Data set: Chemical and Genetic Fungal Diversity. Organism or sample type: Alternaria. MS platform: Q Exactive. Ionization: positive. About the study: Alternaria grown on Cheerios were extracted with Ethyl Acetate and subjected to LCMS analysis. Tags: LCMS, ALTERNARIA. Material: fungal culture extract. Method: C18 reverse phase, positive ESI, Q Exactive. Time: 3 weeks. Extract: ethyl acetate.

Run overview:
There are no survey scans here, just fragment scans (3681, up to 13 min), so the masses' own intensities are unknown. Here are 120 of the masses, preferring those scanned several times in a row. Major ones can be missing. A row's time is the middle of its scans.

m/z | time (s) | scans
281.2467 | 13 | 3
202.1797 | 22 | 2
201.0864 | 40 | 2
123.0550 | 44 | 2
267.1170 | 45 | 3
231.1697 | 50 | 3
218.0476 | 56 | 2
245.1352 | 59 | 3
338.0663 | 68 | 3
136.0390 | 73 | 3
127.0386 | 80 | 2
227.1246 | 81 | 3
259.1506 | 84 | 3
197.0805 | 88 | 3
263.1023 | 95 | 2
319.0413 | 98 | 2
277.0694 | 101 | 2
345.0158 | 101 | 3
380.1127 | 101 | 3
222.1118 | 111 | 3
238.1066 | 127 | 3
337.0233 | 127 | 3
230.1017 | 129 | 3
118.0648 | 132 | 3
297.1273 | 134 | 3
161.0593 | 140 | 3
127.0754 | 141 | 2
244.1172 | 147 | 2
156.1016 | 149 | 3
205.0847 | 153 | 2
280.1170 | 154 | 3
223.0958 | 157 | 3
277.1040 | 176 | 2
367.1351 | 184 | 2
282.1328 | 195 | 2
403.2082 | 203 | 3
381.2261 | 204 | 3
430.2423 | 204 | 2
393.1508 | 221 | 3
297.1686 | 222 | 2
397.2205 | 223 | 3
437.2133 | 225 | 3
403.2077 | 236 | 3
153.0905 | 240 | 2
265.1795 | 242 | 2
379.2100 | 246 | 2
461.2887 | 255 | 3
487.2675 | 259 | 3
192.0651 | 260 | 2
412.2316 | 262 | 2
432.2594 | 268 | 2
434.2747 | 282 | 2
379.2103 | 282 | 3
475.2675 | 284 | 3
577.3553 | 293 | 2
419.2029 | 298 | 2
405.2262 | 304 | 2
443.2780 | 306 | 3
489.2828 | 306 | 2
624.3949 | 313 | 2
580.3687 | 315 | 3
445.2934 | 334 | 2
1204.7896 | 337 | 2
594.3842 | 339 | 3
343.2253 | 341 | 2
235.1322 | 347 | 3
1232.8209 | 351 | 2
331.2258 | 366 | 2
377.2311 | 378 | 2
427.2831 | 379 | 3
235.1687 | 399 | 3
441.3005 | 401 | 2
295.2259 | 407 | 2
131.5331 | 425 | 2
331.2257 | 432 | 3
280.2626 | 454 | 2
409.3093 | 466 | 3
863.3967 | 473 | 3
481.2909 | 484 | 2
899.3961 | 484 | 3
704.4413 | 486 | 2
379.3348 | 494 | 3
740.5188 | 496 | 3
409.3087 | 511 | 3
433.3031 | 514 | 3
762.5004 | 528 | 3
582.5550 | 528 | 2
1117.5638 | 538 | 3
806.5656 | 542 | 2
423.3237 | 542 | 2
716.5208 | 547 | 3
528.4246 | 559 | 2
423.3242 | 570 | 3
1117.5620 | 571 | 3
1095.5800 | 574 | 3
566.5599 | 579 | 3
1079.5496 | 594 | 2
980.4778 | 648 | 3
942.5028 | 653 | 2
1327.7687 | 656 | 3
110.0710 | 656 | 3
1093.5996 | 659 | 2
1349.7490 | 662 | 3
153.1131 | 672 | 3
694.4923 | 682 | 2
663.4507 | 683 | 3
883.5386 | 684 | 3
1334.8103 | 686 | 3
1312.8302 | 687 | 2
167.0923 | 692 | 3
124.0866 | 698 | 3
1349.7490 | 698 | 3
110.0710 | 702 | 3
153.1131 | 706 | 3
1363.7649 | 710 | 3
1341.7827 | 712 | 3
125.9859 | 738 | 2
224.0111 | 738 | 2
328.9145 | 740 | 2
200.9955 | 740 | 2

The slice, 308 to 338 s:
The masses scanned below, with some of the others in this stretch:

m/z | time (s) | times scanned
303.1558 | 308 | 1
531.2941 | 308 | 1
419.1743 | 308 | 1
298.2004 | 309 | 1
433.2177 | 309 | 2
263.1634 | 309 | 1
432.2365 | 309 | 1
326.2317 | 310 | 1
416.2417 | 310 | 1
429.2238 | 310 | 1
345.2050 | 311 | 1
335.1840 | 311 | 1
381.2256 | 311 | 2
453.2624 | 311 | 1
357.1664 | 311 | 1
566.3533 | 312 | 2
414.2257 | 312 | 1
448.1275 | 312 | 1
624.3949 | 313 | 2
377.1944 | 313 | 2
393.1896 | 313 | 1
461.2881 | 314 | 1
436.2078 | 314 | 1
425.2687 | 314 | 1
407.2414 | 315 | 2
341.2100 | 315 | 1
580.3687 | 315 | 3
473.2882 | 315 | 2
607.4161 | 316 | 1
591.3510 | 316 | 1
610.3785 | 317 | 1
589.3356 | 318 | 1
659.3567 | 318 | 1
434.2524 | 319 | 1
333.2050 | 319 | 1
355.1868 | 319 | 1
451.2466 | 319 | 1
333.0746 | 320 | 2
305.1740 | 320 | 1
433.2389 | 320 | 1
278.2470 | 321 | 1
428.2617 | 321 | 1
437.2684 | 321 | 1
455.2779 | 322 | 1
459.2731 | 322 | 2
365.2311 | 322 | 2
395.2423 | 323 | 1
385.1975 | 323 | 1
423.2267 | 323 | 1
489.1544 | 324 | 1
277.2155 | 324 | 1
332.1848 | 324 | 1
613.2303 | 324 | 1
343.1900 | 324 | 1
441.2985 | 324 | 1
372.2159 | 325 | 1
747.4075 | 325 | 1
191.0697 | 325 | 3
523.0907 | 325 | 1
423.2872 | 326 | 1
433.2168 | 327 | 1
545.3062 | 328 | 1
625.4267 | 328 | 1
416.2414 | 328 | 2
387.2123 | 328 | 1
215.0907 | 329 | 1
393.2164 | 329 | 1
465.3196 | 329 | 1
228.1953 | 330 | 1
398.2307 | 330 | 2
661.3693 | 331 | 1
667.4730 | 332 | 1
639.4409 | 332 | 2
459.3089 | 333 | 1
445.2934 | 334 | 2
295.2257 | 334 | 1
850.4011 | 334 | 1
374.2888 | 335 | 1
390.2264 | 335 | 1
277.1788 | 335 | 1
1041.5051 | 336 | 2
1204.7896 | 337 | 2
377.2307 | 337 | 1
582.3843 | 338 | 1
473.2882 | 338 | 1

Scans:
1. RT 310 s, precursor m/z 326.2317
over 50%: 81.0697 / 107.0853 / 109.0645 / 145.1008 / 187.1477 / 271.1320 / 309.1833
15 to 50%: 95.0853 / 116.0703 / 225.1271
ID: Ion formula probably C18H32NO4+.
Annotated peaks: 145.1008 C11H13+; 109.0645 C7H9O+; 107.0853 C8H11+; 95.0853 C7H11+; 81.0697 C6H9+

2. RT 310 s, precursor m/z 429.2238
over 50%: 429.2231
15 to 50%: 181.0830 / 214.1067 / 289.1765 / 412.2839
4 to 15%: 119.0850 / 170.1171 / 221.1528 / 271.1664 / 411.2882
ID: C23H34NaO6+; most likely C23H34O6 as [M+Na]+. No structure assigned.
Annotated peaks: 429.2231 C23H34NaO6+ (precursor); 289.1765 C16H26NaO3+; 271.1664 C16H24NaO2+; 221.1528 C14H21O2+; 181.0830 C8H14NaO3+; 119.0850 C9H11+

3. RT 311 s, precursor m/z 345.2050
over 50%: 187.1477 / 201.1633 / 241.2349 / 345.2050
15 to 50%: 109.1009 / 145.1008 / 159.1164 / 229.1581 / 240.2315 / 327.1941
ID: Composition C21H29O4+; not identified further.
Annotated peaks: 345.2050 C21H29O4+ (precursor); 327.1941 C21H27O3+ loss of H2O; 229.1581 C16H21O+; 201.1633 C15H21+; 187.1477 C14H19+; 159.1164 C12H15+; 145.1008 C11H13+; 109.1009 C8H13+

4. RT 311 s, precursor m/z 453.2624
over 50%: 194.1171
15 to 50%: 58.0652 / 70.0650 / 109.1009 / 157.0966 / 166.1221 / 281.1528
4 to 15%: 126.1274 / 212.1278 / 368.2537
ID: Low-mass fragments fit 166.1221 C10H16NO+, 157.0966 C7H13N2O2+, 126.1274 C8H16N+, 109.1009 C8H13+, 70.0650 C4H8N+, 58.0652 C3H8N+. Often a marker: 70.0650 (proline immonium); isomers are possible. No confident formula. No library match.

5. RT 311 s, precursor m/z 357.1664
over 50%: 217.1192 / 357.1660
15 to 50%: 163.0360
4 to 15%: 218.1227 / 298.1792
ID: C19H26NaO5+; most likely C19H26O5 as [M+Na]+. No structure assigned.
Annotated peaks: 357.1660 C19H26NaO5+ (precursor); 217.1192 C12H18NaO2+; 163.0360 C7H8NaO3+

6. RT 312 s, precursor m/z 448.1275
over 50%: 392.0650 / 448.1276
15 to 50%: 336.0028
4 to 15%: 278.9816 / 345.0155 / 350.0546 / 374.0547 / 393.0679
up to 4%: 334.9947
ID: Likely metal adduct ion.

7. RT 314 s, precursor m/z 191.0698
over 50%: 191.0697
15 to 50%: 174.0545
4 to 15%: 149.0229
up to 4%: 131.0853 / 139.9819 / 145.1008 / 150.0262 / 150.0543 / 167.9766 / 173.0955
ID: Probably not a sample metabolite as such: calcium adduct ion, CaC5H15N2O3+.

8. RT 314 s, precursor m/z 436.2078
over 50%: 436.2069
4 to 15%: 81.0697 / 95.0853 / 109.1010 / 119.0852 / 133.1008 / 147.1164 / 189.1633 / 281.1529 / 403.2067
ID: Ion formula probably C24H31NNaO5+. This ion alone may not settle the call.
Annotated peaks: 436.2069 C24H31NNaO5+ (precursor); 281.1529 C19H21O2+; 189.1633 C14H21+; 147.1164 C11H15+; 133.1008 C10H13+; 119.0852 C9H11+; 109.1010 C8H13+; 95.0853 C7H11+; 81.0697 C6H9+

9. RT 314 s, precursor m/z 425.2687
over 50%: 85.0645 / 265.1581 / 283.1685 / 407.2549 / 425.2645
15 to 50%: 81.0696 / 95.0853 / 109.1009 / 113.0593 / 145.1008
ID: Low-mass fragments fit 145.1008 C11H13+, 113.0593 C6H9O2+, 109.1009 C8H13+, 95.0853 C7H11+, 85.0645 C5H9O+, 81.0696 C6H9+. No confident formula. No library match.

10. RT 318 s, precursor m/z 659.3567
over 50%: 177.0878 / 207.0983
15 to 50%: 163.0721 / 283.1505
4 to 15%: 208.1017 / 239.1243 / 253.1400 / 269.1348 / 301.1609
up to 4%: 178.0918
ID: Tentative formulas, best first: C35H56NaO8S+, score 0.17. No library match.

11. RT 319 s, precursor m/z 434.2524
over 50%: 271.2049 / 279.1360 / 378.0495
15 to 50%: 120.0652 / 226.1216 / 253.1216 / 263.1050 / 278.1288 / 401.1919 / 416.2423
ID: Ion formula probably C24H36NO6+. This scan alone may not settle the call.

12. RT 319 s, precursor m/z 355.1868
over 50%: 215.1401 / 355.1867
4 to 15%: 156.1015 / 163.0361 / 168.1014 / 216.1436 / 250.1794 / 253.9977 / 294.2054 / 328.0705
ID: C20H28NaO4+; most likely C20H28O4 as [M+Na]+. No structure assigned. This scan alone may not settle the call.
Annotated peaks: 355.1867 C20H28NaO4+ (precursor); 215.1401 C13H20NaO+; 163.0361 C7H8NaO3+

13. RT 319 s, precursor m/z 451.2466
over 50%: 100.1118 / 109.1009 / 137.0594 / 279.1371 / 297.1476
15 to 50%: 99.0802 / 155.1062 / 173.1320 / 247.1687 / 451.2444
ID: Low-mass fragments fit 173.1320 C13H17+, 155.1062 C9H15O2+, 137.0594 C8H9O2+, 109.1009 C8H13+, 100.1118 C6H14N+, 99.0802 C6H11O+. No confident formula. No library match.

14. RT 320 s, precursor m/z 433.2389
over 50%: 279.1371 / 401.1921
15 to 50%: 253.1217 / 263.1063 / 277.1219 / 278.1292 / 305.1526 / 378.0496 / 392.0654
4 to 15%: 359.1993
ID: No confident formula. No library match.

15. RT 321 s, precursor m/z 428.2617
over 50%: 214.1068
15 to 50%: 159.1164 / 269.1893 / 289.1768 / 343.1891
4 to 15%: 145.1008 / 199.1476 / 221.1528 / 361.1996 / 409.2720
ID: Ion formula probably C22H38NO7+. This scan alone may not settle the call.
Annotated peaks: 361.1996 C21H29O5+; 343.1891 C21H27O4+; 269.1893 C19H25O+; 221.1528 C14H21O2+; 214.1068 C10H16NO4+; 199.1476 C15H19+; 159.1164 C12H15+; 145.1008 C11H13+

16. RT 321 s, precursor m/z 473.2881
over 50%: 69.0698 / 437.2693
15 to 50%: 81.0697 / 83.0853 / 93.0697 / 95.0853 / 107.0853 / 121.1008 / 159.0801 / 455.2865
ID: Low-mass fragments fit 121.1008 C9H13+, 107.0853 C8H11+, 95.0853 C7H11+, 93.0697 C7H9+, 83.0853 C6H11+, 81.0697 C6H9+, 69.0698 C5H9+. No confident formula. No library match.

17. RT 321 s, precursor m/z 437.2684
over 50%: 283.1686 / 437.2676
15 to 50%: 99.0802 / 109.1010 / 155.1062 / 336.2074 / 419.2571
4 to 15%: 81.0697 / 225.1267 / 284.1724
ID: Ion formula probably C28H37O4+. This ion alone may not settle the call.
Annotated peaks: 437.2676 C28H37O4+ (precursor); 419.2571 C28H35O3+ loss of H2O; 336.2074 C23H28O2+•; 283.1686 C19H23O2+; 225.1267 C16H17O+; 155.1062 C9H15O2+; 109.1010 C8H13+; 99.0802 C6H11O+; 81.0697 C6H9+

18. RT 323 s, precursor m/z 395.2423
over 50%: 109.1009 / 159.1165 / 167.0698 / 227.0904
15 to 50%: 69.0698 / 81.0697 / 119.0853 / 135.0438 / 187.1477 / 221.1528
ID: C22H35O6+; most likely C22H34O6 as [M+H]+. No structure assigned. This scan alone may not settle the call.
Annotated peaks: 227.0904 C11H15O5+; 221.1528 C14H21O2+; 187.1477 C14H19+; 167.0698 C9H11O3+; 159.1165 C12H15+; 135.0438 C8H7O2+; 119.0853 C9H11+; 109.1009 C8H13+; 81.0697 C6H9+; 69.0698 C5H9+

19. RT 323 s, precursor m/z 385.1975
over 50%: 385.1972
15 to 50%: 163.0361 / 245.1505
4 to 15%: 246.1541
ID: C21H30NaO5+; most likely C21H30O5 as [M+Na]+. No structure assigned.
Candidates for C21H30O5 [M+Na]+, with the chance of each: Talarolutin A, CC1CC(=O)C2=C(O1)OC1(C)CCC3C(C)(C)C(O)CC(=O)C3(C)C1C2, p=6%; CC1CC(=O)C2=C(O1)OC1(C)CCC3(O)C(C)(C)CCC(=O)C3(C)C1C2, p=4%; not listed, p=90%
Annotated peaks: 385.1972 C21H30NaO5+ (precursor); 245.1505 C14H22NaO2+; 163.0361 C7H8NaO3+

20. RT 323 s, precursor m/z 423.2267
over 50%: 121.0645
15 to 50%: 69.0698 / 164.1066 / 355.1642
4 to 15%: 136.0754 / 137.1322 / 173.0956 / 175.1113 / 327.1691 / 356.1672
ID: [M+H]+ of C25H30N2O4; probably Alternarizine B, COc1ccc(CC2C(=O)NC(Cc3ccc(OCC=C(C)C)cc3)C(=O)N2C)cc1 or a near isomer. Class: Carboxylic acids and derivatives.
Annotated peaks: 355.1642 C20H23N2O4+ loss of C5H8; 327.1691 C19H23N2O3+ loss of C6H8O; 175.1113 C12H15O+; 173.0956 C12H13O+; 164.1066 C10H14NO+; 137.1322 C10H17+; 136.0754 C8H10NO+; 121.0645 C8H9O+; 69.0698 C5H9+

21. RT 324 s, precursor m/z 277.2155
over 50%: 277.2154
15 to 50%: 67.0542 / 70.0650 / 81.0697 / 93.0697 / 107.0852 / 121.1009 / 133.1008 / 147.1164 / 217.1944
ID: Losses from the precursor: C2H4O2 to 217.1944. Low-mass fragments fit 147.1164 C11H15+, 133.1008 C10H13+, 121.1009 C9H13+, 107.0852 C8H11+, 93.0697 C7H9+, 81.0697 C6H9+, 70.0650 C4H8N+, 67.0542 C5H7+. Often a marker: 70.0650 (proline immonium); isomers are possible. No confident formula. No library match.

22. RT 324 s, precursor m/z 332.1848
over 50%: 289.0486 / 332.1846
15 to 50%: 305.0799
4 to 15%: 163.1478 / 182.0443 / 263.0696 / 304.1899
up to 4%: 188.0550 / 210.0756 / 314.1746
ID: Composition C19H26NO4+; not identified further.

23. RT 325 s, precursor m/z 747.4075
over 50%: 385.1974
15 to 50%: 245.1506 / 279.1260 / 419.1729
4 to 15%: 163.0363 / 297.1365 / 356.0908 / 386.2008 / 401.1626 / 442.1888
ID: Comes out with scan 19, and together they fit one molecule, C21H30O5, as [M+Na]+ there and [2M+Na]+ here. So this ion is probably C42H60NaO10+.
Annotated peaks: 385.1974 C21H30NaO5+; 245.1506 C14H22NaO2+; 163.0363 C7H8NaO3+

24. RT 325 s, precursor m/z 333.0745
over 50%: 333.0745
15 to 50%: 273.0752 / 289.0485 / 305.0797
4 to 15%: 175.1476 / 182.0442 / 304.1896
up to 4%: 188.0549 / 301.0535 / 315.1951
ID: C20H13O5+; most likely C20H12O5 as [M+H]+. No structure assigned. This scan alone may not settle the call.
Annotated peaks: 333.0745 C20H13O5+ (precursor); 305.0797 C19H13O4+ loss of CO

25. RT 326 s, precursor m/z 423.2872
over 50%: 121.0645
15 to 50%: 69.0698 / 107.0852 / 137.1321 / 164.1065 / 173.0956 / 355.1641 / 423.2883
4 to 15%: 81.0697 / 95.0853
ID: Composition C28H39O3+; not identified further. This scan alone may not settle the call.
Annotated peaks: 423.2883 C28H39O3+ (precursor); 173.0956 C12H13O+; 137.1321 C10H17+; 121.0645 C8H9O+; 107.0852 C8H11+; 95.0853 C7H11+; 81.0697 C6H9+; 69.0698 C5H9+

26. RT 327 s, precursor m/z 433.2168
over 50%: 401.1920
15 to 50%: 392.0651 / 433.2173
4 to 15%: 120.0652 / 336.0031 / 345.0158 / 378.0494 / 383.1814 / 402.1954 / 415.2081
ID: Low-mass fragments fit 120.0652 C4H10NO3+. Tentative formulas, best first: C19H33N2O9+, score 0.44. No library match.

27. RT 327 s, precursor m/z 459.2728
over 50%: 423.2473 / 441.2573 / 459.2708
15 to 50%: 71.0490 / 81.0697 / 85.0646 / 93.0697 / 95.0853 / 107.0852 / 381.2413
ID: Composition C27H39O6+; not identified further.
Annotated peaks: 459.2708 C27H39O6+ (precursor); 381.2413 C25H33O3+ loss of C2H6O3; 107.0852 C8H11+; 95.0853 C7H11+; 93.0697 C7H9+; 85.0646 C5H9O+; 81.0697 C6H9+; 71.0490 C4H7O+

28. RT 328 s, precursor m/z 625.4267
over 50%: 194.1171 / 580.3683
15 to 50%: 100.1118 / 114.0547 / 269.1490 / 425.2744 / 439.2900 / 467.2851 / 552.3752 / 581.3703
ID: Losses from the precursor: C2H7N to 580.3683. Low-mass fragments fit 114.0547 C5H8NO2+, 100.1118 C6H14N+. No confident formula. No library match.

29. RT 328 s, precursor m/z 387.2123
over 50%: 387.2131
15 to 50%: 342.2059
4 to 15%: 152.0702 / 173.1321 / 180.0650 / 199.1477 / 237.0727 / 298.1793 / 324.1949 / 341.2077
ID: C21H32NaO5+; most likely C21H32O5 as [M+Na]+. No structure assigned.
Annotated peaks: 387.2131 C21H32NaO5+ (precursor); 341.2077 C20H30NaO3+ loss of CH2O2; 237.0727 C10H14NaO5+; 199.1477 C15H19+; 173.1321 C13H17+

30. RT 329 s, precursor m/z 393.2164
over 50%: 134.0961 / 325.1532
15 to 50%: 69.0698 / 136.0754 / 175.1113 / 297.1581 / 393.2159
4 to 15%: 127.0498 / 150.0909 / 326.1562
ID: [M+H]+ of C24H28N2O3; probably Alternarizine A, CC(C)=CCOc1ccc(CC2NC(=O)C(Cc3ccccc3)N(C)C2=O)cc1 or a near isomer. Class: Carboxylic acids and derivatives.
Annotated peaks: 393.2159 C24H29N2O3+ (precursor); 325.1532 C19H21N2O3+ loss of C5H8; 297.1581 C18H21N2O2+ loss of C6H8O; 175.1113 C12H15O+; 150.0909 C9H12NO+; 136.0754 C8H10NO+; 134.0961 C9H12N+; 127.0498 C5H7N2O2+; 69.0698 C5H9+

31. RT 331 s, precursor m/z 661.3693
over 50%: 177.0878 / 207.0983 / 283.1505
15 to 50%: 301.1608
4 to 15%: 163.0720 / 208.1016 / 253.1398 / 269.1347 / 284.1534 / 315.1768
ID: Tentative formulas, best first: C38H54NaO8+, score 0.58. If right, neutral C38H54O8, [M+Na]+. Assuming C38H54NaO8+: peaks explained: 315.1768 C14H28NaO6+, 301.1608 C13H26NaO6+, 283.1505 C13H24NaO5+, 269.1347 C12H22NaO5+, 253.1398 C12H22NaO4+, 207.0983 C10H16NaO3+, 177.0878 C9H14NaO2+, 163.0720 C8H12NaO2+. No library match.

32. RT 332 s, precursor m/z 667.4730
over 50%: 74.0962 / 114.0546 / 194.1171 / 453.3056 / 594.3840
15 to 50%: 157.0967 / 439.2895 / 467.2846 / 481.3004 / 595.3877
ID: Ion formula probably C34H63N6O7+.
Annotated peaks: 594.3840 C30H52N5O7+ loss of C4H11N; 481.3004 C24H41N4O6+; 467.2846 C23H39N4O6+; 453.3056 C23H41N4O5+; 439.2895 C22H39N4O5+; 194.1171 C11H16NO2+; 157.0967 C7H13N2O2+; 114.0546 C5H8NO2+; 74.0962 C4H12N+

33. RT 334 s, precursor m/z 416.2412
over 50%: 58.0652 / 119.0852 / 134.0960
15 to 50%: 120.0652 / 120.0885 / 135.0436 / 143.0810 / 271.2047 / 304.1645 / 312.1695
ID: C24H34NO5+; most likely C24H33NO5 as [M+H]+. No structure assigned. This scan alone may not settle the call.
Annotated peaks: 271.2047 C19H27O+; 135.0436 C8H7O2+; 134.0960 C9H12N+; 120.0652 C4H10NO3+; 119.0852 C9H11+; 58.0652 C3H8N+

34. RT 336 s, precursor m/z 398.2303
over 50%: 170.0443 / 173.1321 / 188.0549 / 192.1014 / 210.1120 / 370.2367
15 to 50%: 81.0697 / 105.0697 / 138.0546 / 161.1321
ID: Appears at about the same time as scan 33, and the two masses fit one molecule, C24H33NO5, as [M+H]+ there and [M+H-H2O]+ here. From this scan alone: Losses from the precursor: CO to 370.2367. Tentative formulas, best first: C24H32NO4+, score 0.81. If right, neutral C24H31NO4, [M+H]+. Assuming C24H32NO4+: assigned product ions: 370.2367 C23H32NO3+, 210.1120 C11H16NO3+, 192.1014 C11H14NO2+, 173.1321 C13H17+, 170.0443 C7H8NO4+, 161.1321 C12H17+, 138.0546 C7H8NO2+, 105.0697 C8H9+, 81.0697 C6H9+. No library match.

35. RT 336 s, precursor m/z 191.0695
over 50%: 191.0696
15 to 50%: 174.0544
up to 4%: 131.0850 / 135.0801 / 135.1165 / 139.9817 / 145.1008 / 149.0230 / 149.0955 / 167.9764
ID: Composition C11H11O3+; not identified further. Possibly formed in the source.

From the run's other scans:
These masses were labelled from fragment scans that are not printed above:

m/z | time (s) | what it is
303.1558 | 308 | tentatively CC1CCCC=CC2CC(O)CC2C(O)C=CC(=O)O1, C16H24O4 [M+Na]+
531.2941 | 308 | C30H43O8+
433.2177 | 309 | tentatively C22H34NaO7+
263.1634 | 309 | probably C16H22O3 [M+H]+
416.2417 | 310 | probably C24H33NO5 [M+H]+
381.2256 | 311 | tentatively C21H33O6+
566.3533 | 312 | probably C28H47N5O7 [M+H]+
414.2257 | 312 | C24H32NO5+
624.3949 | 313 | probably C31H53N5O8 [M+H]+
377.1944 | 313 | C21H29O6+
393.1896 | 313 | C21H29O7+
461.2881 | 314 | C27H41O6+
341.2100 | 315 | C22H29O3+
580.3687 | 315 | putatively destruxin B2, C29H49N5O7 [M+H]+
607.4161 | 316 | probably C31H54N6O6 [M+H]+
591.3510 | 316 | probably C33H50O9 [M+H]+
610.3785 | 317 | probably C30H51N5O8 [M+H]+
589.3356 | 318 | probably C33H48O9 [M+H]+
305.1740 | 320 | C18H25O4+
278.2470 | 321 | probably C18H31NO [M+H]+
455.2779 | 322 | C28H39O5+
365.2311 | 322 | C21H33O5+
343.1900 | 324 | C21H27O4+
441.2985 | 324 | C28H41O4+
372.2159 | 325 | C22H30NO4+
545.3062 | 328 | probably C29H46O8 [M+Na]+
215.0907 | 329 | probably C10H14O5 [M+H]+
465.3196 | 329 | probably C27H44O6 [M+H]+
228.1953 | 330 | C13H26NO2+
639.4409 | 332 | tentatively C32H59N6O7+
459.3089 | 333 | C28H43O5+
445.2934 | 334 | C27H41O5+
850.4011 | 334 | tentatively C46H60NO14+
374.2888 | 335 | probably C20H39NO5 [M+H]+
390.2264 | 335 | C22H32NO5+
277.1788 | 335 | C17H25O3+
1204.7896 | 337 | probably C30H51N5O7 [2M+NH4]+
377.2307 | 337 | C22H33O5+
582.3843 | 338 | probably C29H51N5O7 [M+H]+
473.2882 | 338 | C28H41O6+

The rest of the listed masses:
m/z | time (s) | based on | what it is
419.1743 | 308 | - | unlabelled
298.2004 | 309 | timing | probably [M+NH4]+ of the molecule that gives 303.1558 (tentatively CC1CCCC=CC2CC(O)CC2C(O)C=CC(=O)O1)
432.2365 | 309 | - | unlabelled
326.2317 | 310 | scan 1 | tentatively C18H32NO4+
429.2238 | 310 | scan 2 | probably C23H34O6 [M+Na]+
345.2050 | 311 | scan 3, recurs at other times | C21H29O4+ (perhaps background, or a peak's tail)
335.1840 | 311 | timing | probably [M+H]+ of the molecule that gives 357.1664 (C19H26O5)
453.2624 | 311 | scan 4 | unlabelled
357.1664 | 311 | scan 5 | probably C19H26O5 [M+Na]+
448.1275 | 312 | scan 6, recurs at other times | probably a metal adduct ion (perhaps background, or a peak's tail)
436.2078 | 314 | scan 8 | tentatively C24H31NNaO5+
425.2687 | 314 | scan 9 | unlabelled
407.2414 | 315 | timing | probably [M+H]+ of the molecule that gives 429.2238 (C23H34O6)
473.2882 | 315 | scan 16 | unlabelled
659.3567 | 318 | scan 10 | unlabelled
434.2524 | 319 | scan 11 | tentatively C24H36NO6+
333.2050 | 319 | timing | probably [M+H]+ of the molecule that gives 355.1868 (C20H28O4)
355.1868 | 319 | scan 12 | probably C20H28O4 [M+Na]+
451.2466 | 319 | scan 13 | unlabelled
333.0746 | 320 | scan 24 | probably C20H12O5 [M+H]+
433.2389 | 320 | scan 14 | unlabelled
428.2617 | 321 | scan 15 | tentatively C22H38NO7+
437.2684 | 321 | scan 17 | tentatively C28H37O4+
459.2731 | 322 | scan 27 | C27H39O6+
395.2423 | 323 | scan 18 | probably C22H34O6 [M+H]+
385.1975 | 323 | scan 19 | probably C21H30O5 [M+Na]+
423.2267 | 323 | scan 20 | likely Alternarizine B or an isomer, C25H30N2O4 [M+H]+
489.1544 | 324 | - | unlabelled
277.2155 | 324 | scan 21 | unlabelled
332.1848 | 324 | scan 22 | probably C19H26NO4+
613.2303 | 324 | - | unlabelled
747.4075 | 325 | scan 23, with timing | probably [2M+Na]+ of the molecule that gives 385.1975 (C21H30O5)
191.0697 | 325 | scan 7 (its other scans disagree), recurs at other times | probably a calcium adduct ion (perhaps background, or a peak's tail)
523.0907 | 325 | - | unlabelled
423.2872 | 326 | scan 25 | probably C28H39O3+
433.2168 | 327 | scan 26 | unlabelled
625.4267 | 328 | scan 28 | unlabelled
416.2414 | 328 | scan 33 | probably C24H33NO5 [M+H]+
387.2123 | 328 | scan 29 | probably C21H32O5 [M+Na]+
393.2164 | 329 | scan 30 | likely Alternarizine A or an isomer, C24H28N2O3 [M+H]+
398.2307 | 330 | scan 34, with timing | probably [M+H-H2O]+ of the molecule that gives 416.2414 (C24H33NO5)
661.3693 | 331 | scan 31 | unlabelled
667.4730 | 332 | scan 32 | tentatively C34H63N6O7+
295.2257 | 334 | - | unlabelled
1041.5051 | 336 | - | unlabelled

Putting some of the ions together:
- At 308 s, 2 masses probably come from one molecule, tentatively CC1CCCC=CC2CC(O)CC2C(O)C=CC(=O)O1 (C16H24O4): 303.1558 [M+Na]+ and 298.2004 [M+NH4]+.
- At 310 s, 2 masses probably come from one molecule, C23H34O6: 429.2238 [M+Na]+ and 407.2414 [M+H]+.
- At 311 s, 2 masses probably come from one molecule, C19H26O5: 357.1664 [M+Na]+ and 335.1840 [M+H]+.
- At 319 s, 2 masses probably come from one molecule, C20H28O4: 355.1868 [M+Na]+ and 333.2050 [M+H]+.
- At 323 s, 2 masses probably come from one molecule, C21H30O5: 385.1975 [M+Na]+ and 747.4075 [2M+Na]+.
- At 328 s, 2 masses probably come from one molecule, C24H33NO5: 416.2414 [M+H]+ and 398.2307 [M+H-H2O]+.